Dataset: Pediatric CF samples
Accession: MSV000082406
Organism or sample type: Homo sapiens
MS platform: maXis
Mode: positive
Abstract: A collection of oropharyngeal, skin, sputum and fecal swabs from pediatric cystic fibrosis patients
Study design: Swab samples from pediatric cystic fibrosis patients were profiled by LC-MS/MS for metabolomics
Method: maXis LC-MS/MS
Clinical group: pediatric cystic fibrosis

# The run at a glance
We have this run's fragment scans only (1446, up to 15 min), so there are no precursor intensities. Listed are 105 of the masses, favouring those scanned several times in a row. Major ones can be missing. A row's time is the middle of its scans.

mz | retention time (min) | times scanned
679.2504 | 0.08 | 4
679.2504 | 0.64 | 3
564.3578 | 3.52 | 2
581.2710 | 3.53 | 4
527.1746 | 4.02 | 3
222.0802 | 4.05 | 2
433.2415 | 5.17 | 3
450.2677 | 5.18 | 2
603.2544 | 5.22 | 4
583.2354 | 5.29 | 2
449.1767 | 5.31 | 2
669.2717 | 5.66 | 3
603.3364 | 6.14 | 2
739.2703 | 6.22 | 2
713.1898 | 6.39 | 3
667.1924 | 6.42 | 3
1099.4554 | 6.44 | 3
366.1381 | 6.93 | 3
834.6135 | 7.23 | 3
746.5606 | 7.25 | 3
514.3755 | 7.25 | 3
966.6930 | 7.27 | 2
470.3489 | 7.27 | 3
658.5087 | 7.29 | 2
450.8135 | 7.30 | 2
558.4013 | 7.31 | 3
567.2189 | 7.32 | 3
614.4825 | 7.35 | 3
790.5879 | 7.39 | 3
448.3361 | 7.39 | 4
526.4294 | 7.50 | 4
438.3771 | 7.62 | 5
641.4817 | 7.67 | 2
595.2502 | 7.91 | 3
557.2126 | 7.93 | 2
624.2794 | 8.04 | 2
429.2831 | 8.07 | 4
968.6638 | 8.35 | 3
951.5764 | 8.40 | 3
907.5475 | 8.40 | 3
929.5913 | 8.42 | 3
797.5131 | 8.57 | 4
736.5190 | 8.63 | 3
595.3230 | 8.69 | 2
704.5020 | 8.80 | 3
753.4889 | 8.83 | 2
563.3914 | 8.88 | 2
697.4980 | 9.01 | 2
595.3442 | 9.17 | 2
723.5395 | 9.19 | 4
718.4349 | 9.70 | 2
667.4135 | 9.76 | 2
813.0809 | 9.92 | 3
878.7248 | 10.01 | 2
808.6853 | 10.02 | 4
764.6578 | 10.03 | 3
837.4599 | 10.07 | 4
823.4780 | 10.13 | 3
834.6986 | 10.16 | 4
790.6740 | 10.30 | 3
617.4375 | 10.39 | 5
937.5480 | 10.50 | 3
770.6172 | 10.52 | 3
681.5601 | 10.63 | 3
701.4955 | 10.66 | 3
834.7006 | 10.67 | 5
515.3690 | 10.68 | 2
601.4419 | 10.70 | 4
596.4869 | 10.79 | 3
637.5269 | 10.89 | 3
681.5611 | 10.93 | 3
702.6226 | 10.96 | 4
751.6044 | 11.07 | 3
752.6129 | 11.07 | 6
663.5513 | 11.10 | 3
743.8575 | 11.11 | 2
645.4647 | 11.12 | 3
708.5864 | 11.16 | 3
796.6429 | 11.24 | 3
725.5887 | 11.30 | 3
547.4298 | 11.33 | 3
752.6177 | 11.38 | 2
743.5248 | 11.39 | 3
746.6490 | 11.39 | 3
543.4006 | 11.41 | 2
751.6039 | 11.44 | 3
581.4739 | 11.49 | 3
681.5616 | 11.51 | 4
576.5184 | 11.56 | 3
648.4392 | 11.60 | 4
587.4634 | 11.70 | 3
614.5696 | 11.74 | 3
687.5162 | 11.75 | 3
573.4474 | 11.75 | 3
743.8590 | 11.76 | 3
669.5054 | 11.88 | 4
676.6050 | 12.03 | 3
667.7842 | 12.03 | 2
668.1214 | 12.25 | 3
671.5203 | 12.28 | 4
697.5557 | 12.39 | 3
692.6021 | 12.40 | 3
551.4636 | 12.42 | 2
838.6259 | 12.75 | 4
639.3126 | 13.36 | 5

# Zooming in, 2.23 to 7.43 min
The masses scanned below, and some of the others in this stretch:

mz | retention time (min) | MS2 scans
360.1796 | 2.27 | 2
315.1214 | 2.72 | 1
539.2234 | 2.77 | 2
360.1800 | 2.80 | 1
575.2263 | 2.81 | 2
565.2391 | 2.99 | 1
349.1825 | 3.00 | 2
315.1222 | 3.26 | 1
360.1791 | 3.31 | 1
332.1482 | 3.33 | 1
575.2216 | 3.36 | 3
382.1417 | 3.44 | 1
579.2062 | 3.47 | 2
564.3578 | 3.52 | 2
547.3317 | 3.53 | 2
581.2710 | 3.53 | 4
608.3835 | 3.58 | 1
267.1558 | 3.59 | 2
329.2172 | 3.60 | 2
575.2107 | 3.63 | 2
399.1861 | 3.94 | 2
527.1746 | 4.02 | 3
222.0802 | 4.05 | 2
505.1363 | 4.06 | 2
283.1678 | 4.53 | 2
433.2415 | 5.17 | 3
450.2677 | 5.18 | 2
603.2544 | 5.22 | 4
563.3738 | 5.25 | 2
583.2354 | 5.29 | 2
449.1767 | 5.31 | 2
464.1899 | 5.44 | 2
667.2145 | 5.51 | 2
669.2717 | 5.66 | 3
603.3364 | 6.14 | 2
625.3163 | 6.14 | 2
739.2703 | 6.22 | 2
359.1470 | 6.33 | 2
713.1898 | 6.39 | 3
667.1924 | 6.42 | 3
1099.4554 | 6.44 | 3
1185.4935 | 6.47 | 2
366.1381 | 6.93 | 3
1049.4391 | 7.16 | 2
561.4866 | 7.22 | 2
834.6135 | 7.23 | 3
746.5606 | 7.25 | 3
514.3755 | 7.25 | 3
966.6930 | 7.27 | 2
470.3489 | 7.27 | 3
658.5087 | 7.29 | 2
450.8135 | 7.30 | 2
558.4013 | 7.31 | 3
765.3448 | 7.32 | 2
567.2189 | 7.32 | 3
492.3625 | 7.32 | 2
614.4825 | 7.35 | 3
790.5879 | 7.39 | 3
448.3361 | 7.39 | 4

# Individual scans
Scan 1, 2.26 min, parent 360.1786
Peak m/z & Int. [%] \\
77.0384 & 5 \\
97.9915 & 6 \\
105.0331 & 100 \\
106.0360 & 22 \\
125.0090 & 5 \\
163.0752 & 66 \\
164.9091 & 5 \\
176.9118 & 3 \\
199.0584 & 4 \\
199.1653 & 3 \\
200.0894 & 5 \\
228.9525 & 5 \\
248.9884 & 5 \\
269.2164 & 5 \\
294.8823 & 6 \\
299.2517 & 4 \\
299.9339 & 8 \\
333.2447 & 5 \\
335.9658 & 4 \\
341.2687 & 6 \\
Composition C20H26NO5+; not identified further. This scan alone may not settle the call. Estimated probability 0.91.
Assigned peaks:
77.0384 C6H5+
105.0331 C7H5O+
163.0752 C10H11O2+

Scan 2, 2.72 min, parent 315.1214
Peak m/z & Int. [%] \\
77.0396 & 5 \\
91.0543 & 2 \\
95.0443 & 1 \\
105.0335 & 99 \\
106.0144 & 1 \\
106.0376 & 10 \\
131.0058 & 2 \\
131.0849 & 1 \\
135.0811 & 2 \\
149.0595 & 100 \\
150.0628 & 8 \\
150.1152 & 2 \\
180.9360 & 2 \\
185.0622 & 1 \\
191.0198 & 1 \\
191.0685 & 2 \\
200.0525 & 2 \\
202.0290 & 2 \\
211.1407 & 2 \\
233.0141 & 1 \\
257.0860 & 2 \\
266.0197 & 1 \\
Tentatively Diethylene glycol dibenzoate, O=C(OCCOCCOC(=O)c1ccccc1)c1ccccc1 (C18H18O5, [M+H]+). Estimated probability 0.68. Class: Benzene and substituted derivatives. This scan alone may not settle the call.
Possible structures for C18H18O5 [M+H]+ (probability):
Diethylene glycol dibenzoate, O=C(OCCOCCOC(=O)c1ccccc1)c1ccccc1 (0.68)
something else (0.32)
Assigned peaks:
105.0335 C7H5O+
149.0595 C9H9O2+

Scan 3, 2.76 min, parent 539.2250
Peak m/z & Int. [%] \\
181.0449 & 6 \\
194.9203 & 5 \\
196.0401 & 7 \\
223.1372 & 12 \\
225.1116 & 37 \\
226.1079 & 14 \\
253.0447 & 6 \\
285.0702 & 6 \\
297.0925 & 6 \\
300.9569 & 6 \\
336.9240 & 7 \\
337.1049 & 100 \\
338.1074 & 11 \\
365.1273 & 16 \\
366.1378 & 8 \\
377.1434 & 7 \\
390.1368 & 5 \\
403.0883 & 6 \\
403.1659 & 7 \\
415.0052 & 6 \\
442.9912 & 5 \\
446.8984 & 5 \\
Best ion formula, uncertain: C28H36NaO9+. This scan alone may not settle the call. Estimated probability 0.79.
Assigned peaks:
225.1116 C12H17O4+
297.0925 C12H18NaO7+

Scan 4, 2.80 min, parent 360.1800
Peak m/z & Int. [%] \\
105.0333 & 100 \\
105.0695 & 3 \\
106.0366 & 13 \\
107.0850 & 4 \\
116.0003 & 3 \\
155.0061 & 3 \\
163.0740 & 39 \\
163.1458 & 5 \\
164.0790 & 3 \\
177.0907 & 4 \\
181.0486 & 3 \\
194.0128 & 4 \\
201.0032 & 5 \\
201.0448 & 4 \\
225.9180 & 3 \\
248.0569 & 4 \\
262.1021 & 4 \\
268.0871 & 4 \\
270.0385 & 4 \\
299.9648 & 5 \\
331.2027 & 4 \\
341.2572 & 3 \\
Best ion formula, uncertain: C20H26NO5+. Estimated probability 0.63.
Possible structures for C20H22O5 [M+NH4]+ (probability):
Di(propylene glycol) dibenzoate, CC(COCC(C)OC(=O)c1ccccc1)OC(=O)c1ccccc1 (0.29)
2-(2-benzoyloxypropoxy)propyl benzoate, CC(COC(=O)c1ccccc1)OCC(C)OC(=O)c1ccccc1 (0.19)
2-(1-benzoyloxypropan-2-yloxy)propyl benzoate, CC(COC(=O)c1ccccc1)OC(C)COC(=O)c1ccccc1 (0.06)
3-(3-benzoyloxypropoxy)propyl benzoate, O=C(OCCCOCCCOC(=O)c1ccccc1)c1ccccc1 (0.04)
something else (0.42)
Assigned peaks:
105.0333 C7H5O+
107.0850 C8H11+
163.0740 C10H11O2+

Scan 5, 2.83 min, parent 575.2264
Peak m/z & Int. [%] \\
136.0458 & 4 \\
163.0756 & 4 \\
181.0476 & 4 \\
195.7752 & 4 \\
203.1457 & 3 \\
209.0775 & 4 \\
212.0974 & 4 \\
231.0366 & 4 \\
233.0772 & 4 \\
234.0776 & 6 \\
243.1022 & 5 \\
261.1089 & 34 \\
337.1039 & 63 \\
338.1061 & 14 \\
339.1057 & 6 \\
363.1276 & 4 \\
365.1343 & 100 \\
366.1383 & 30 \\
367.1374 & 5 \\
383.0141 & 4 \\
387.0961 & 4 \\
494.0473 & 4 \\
C31H36NaO9+; most likely C31H36O9 as [M+Na]+. No structure assigned. Estimated probability 0.77.
Assigned peaks:
233.0772 C11H14NaO4+
261.1089 C13H18NaO4+
337.1039 C18H18NaO5+
365.1343 C20H22NaO5+

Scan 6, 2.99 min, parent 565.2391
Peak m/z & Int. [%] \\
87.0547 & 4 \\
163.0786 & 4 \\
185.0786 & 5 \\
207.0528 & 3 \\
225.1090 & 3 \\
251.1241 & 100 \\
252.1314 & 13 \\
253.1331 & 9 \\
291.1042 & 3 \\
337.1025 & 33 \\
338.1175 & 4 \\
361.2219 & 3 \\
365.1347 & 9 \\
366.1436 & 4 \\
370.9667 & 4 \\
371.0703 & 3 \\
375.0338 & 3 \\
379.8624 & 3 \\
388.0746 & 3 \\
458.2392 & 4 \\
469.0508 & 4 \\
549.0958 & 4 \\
Best ion formula, uncertain: C30H38NaO9+. Estimated probability 0.68.
Possible structures for C30H38O9 [M+Na]+ (probability):
7-Deacetoxy-7-Oxokhivorin, CC(=O)OC1CC(OC(C)=O)C2(C)C(CC(=O)C3(C)C2CCC2(C)C(c4ccoc4)OC(=O)C4OC423)C1(C)C (0.21)
CC(=O)OCC1C(C)(C)C(=O)C=CC1(C)C1CCC2(C)C(c3ccoc3)OC(=O)C3OC32C1(C)COC(C)=O (0.05)
something else (0.74)
Assigned peaks:
185.0786 C7H14NaO4+
251.1241 C12H20NaO4+
337.1025 C18H18NaO5+
365.1347 C20H22NaO5+

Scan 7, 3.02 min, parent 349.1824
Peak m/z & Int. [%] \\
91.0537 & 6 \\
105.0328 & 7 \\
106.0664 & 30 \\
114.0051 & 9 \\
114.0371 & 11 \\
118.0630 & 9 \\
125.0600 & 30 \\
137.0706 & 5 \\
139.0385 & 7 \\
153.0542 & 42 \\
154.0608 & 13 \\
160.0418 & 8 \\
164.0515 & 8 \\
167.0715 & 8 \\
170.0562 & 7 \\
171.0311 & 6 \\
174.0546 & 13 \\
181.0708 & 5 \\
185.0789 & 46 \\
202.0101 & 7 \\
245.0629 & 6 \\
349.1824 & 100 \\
Best ion formula, uncertain: C14H30NaO8+. Another ion of the same compound would help confirm this.

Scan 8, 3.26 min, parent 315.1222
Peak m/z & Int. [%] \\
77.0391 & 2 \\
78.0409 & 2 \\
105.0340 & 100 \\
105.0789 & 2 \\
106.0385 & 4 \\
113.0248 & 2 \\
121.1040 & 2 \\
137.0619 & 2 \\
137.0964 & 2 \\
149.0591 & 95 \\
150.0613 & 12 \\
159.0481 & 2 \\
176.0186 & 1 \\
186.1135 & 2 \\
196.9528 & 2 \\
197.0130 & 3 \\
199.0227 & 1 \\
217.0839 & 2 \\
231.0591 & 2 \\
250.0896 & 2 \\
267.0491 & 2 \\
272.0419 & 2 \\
[M+H]+ of C18H18O5; a weak lead is Diethylene glycol dibenzoate, O=C(OCCOCCOC(=O)c1ccccc1)c1ccccc1 or something close to it. This scan alone may not settle the call. Estimated probability 0.69.
Possible structures for C18H18O5 [M+H]+ (probability):
Diethylene glycol dibenzoate, O=C(OCCOCCOC(=O)c1ccccc1)c1ccccc1 (0.39)
2-[2-(2-benzoyloxyethoxy)ethyl]benzoic acid, O=C(OCCOCCc1ccccc1C(=O)O)c1ccccc1 (0.06)
something else (0.55)
Assigned peaks:
105.0340 C7H5O+
149.0591 C9H9O2+

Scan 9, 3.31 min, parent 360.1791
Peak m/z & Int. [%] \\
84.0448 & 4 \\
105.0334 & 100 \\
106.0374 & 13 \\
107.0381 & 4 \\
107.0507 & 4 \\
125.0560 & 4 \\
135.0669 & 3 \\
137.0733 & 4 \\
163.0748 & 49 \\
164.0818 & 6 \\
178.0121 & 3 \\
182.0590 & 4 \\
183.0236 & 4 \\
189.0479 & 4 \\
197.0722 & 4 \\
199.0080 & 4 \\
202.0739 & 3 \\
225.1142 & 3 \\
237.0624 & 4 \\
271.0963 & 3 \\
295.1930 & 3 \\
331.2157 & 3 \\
Composition C20H26NO5+; not identified further. This scan alone may not settle the call. Estimated probability 0.97.
Assigned peaks:
84.0448 C4H6NO+
105.0334 C7H5O+
163.0748 C10H11O2+
182.0590 C12H8NO+

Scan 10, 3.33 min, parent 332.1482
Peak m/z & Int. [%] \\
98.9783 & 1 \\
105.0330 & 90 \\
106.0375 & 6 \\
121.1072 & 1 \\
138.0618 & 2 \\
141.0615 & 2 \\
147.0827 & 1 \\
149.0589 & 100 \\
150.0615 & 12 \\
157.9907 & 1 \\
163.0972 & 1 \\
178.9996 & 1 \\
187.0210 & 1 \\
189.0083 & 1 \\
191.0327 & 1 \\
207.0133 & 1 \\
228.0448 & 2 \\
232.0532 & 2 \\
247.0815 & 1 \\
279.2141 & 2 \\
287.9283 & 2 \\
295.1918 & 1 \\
[M+NH4]+ of C18H18O5: Diethylene glycol dibenzoate, O=C(OCCOCCOC(=O)c1ccccc1)c1ccccc1. Estimated probability 0.91. Class: Benzene and substituted derivatives. This scan alone may not settle the call.
Possible structures for C18H18O5 [M+NH4]+ (probability):
Diethylene glycol dibenzoate, O=C(OCCOCCOC(=O)c1ccccc1)c1ccccc1 (0.91)
something else (0.09)
Assigned peaks:
105.0330 C7H5O+ benzoyl
149.0589 C9H9O2+

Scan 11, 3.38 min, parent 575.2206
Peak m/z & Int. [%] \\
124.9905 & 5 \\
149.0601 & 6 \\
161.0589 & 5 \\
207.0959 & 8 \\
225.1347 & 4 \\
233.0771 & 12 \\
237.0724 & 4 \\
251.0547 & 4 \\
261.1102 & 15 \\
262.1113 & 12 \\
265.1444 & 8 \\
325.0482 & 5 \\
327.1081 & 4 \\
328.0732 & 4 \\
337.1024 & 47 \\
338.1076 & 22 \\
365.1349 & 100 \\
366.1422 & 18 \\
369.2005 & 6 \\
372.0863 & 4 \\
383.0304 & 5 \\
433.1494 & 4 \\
C31H36NaO9+; most likely C31H36O9 as [M+Na]+. No structure assigned. Estimated probability 0.75.
Assigned peaks:
149.0601 C9H9O2+
161.0589 C10H9O2+
233.0771 C11H14NaO4+
237.0724 C10H14NaO5+
251.0547 C12H11O6+
337.1024 C18H18NaO5+
365.1349 C20H22NaO5+
366.1422 C20H23NaO5+•
433.1494 C22H25O9+

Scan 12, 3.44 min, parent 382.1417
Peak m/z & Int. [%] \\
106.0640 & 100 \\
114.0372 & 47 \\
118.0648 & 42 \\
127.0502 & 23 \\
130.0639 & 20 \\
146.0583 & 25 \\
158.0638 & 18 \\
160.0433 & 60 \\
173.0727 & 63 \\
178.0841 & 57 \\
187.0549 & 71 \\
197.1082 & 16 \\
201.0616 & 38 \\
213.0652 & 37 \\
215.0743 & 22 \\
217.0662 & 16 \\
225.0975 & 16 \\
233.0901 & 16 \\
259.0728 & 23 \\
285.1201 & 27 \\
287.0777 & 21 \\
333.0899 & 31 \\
Best ion formula, uncertain: C17H24N3O5S+. This scan alone may not settle the call. Estimated probability 0.74.
Assigned peaks:
106.0640 C7H8N+
114.0372 C5H8NS+
118.0648 C8H8N+
127.0502 C5H7N2O2+
130.0639 C9H8N+
158.0638 C7H12NOS+
201.0616 C8H11NO5+•
213.0652 C12H9N2O2+
217.0662 C11H11N3S+•
259.0728 C10H15N2O4S+
333.0899 C16H17N2O4S+

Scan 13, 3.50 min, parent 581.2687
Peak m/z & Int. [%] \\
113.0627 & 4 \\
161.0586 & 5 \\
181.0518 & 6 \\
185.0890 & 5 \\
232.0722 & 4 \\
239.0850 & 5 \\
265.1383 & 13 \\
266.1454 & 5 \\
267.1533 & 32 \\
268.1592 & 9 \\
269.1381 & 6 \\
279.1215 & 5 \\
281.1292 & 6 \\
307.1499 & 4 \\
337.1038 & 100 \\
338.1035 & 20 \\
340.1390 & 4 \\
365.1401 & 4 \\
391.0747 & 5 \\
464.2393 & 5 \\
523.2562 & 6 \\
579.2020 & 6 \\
Best ion formula, uncertain: C31H42NaO9+. This scan alone may not settle the call. Estimated probability 0.73.
Assigned peaks:
161.0586 C10H9O2+
239.0850 C19H11+
269.1381 C14H21O5+
279.1215 C15H19O5+
307.1499 C15H24NaO5+
337.1038 C18H18NaO5+

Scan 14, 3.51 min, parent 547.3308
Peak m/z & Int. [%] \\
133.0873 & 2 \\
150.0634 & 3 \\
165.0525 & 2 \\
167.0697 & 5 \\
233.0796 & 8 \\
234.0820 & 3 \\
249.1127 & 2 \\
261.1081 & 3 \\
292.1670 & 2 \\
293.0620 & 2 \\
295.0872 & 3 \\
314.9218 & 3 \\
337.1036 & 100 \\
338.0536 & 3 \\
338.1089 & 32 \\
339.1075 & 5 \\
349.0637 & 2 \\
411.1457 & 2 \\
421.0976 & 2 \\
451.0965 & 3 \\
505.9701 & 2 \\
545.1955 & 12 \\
Best ion formula, uncertain: C24H51O13+. Another ion of the same compound would help confirm this. Much of the strong signal is not assigned to this ion.

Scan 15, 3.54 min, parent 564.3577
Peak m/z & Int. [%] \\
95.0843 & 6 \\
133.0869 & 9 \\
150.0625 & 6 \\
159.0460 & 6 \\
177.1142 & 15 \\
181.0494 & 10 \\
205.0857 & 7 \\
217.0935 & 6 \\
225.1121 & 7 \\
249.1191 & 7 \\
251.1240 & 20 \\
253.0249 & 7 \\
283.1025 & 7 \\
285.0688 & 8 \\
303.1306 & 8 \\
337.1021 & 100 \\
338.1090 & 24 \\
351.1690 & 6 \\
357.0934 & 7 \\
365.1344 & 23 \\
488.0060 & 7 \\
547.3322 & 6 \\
Best ion formula, uncertain: C24H54NO13+. Much of the strong signal is not assigned to this ion.

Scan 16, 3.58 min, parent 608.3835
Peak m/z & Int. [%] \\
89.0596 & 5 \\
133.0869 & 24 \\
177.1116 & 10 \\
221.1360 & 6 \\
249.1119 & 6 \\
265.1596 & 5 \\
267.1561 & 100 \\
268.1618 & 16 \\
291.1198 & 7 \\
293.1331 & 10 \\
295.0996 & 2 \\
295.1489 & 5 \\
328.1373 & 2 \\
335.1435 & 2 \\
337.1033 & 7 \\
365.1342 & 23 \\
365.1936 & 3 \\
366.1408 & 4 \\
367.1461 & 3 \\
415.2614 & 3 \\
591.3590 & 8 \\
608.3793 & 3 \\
Best ion formula, uncertain: C26H58NO14+. Much of the strong signal is not assigned to this ion.

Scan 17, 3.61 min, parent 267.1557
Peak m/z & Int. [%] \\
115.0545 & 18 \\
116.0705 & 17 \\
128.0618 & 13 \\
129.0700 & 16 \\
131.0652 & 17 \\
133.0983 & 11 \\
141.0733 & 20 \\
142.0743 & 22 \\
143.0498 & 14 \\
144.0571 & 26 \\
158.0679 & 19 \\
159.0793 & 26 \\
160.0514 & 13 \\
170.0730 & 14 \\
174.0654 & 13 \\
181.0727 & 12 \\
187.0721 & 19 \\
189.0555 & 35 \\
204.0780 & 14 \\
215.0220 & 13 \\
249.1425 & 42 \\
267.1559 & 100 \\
Small ions: 116.0705 C5H10NO2+. No formula scored well. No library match.

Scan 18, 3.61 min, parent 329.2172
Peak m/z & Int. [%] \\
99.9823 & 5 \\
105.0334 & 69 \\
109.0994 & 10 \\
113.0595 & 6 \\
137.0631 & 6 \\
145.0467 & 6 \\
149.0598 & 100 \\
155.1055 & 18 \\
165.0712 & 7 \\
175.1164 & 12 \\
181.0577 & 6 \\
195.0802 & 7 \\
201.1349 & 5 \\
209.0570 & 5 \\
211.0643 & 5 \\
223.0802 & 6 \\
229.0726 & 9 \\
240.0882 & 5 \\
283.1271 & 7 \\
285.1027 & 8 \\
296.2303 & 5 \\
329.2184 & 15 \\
C15H29N4O4+; most likely C15H28N4O4 as [M+H]+. No structure assigned. Estimated probability 0.92. Class: Carboxylic acids and derivatives. This scan alone may not settle the call.
Possible structures for C15H28N4O4 [M+H]+ (probability):
CCCCCC(=O)CCC(=O)NC(CCCNC(=N)N)C(=O)O (in silico) (0.10)
CC(C)CCC(=O)CCC(=O)NC(CCCNC(=N)N)C(=O)O (in silico) (0.03)
something else (0.87)
Assigned peaks:
105.0334 C7H5O+
113.0595 C6H9O2+
149.0598 C9H9O2+
155.1055 C9H15O2+
201.1349 C8H17N4O2+
329.2184 precursor

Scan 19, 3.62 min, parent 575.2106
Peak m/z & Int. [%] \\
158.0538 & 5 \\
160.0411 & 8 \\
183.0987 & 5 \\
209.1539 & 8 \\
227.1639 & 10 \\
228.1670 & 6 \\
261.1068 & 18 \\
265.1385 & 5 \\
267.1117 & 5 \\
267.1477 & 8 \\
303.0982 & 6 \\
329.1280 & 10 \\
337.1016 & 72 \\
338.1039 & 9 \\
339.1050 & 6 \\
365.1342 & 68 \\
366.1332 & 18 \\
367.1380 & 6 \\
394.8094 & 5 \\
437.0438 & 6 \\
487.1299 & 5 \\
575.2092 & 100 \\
Best ion formula, uncertain: C27H36NaO12+. This scan alone may not settle the call.

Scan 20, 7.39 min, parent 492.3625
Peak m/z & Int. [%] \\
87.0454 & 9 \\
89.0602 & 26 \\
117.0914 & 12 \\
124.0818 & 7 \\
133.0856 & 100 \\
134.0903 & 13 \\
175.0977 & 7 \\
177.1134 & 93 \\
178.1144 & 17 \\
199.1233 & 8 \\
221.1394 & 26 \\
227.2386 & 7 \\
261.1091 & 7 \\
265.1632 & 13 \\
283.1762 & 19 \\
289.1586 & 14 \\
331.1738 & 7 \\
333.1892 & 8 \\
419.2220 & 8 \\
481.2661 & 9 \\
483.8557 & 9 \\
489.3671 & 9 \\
Small ions: 133.0856 C6H13O3+, 117.0914 C6H13O2+, 89.0602 C4H9O2+. Often a marker: 133.0856 (polyethylene glycol unit), 89.0602 (polyethylene glycol unit); isomers are possible. No formula scored well. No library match.

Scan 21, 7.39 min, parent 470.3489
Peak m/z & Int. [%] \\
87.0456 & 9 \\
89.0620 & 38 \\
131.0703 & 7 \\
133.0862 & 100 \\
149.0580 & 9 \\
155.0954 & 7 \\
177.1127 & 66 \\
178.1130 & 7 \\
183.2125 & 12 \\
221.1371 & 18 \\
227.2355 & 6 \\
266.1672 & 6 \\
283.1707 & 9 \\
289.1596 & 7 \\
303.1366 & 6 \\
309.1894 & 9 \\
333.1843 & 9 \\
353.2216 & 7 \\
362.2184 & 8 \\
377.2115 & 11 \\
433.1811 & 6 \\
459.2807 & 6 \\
Small ions: 133.0862 C6H13O3+, 131.0703 C6H11O3+. Often a marker: 133.0862 (polyethylene glycol unit); isomers are possible. No formula scored well. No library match.

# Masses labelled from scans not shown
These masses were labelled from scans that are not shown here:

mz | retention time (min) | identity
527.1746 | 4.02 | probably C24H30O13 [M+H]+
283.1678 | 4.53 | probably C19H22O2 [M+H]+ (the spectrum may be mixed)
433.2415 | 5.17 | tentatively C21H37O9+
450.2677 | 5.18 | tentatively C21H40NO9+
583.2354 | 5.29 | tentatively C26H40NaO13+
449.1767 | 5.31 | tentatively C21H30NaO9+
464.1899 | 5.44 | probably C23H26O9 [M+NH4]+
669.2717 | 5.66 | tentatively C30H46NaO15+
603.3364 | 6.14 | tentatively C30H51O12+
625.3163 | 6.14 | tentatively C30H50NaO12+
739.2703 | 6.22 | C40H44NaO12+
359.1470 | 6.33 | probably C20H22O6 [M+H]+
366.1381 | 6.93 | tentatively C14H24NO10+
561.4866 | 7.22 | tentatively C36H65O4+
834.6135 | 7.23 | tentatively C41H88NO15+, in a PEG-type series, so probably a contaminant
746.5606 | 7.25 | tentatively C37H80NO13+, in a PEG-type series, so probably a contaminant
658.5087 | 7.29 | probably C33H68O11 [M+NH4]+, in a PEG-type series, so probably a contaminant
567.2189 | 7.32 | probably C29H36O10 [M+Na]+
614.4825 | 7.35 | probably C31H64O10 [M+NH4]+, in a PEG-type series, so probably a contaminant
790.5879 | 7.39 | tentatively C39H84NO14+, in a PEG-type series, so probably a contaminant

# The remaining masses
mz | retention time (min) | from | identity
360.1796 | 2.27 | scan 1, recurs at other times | probably C20H26NO5+ (perhaps background, or a peak's tail)
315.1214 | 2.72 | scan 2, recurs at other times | tentatively Diethylene glycol dibenzoate, C18H18O5 [M+H]+, usually a lab contaminant (perhaps background, or a peak's tail)
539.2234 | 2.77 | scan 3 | tentatively C28H36NaO9+
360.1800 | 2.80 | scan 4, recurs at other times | tentatively C20H26NO5+ (perhaps background, or a peak's tail)
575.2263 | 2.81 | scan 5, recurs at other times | probably C31H36O9 [M+Na]+ (perhaps background, or a peak's tail)
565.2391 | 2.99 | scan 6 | tentatively C30H38NaO9+
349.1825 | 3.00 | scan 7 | tentatively C14H30NaO8+
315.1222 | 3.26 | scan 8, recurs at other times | tentatively Diethylene glycol dibenzoate or an isomer, C18H18O5 [M+H]+, usually a lab contaminant (perhaps background, or a peak's tail)
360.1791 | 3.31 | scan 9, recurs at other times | probably C20H26NO5+ (perhaps background, or a peak's tail)
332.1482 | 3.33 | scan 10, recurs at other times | likely Diethylene glycol dibenzoate, C18H18O5 [M+NH4]+, usually a lab contaminant (perhaps background, or a peak's tail)
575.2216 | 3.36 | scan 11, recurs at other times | probably C31H36O9 [M+Na]+ (perhaps background, or a peak's tail)
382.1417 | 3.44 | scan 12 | tentatively C17H24N3O5S+
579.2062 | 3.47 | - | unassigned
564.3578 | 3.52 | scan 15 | tentatively C24H54NO13+ (the spectrum may be mixed)
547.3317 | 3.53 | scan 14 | tentatively C24H51O13+ (the spectrum may be mixed)
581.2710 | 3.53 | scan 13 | tentatively C31H42NaO9+
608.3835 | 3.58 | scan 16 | tentatively C26H58NO14+ (the spectrum may be mixed)
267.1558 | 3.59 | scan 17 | unassigned
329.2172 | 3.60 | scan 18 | probably C15H28N4O4 [M+H]+
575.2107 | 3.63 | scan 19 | tentatively C27H36NaO12+
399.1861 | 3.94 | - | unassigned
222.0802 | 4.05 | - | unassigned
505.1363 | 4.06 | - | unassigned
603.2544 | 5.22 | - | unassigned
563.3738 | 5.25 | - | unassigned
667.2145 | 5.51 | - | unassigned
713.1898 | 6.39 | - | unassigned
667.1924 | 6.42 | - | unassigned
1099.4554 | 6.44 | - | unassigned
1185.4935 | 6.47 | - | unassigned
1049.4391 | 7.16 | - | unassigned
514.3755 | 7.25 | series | likely a PEG-type polymer or detergent, in a series 44.026 Da apart in neutral mass
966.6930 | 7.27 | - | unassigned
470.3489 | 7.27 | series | likely a PEG-type polymer or detergent, in a series 44.026 Da apart in neutral mass
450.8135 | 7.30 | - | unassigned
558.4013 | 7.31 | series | likely a PEG-type polymer or detergent, in a series 44.026 Da apart in neutral mass
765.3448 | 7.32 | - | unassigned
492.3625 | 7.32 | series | likely a PEG-type polymer or detergent, in a series 44.026 Da apart in neutral mass
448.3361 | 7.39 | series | likely a PEG-type polymer or detergent, in a series 44.026 Da apart in neutral mass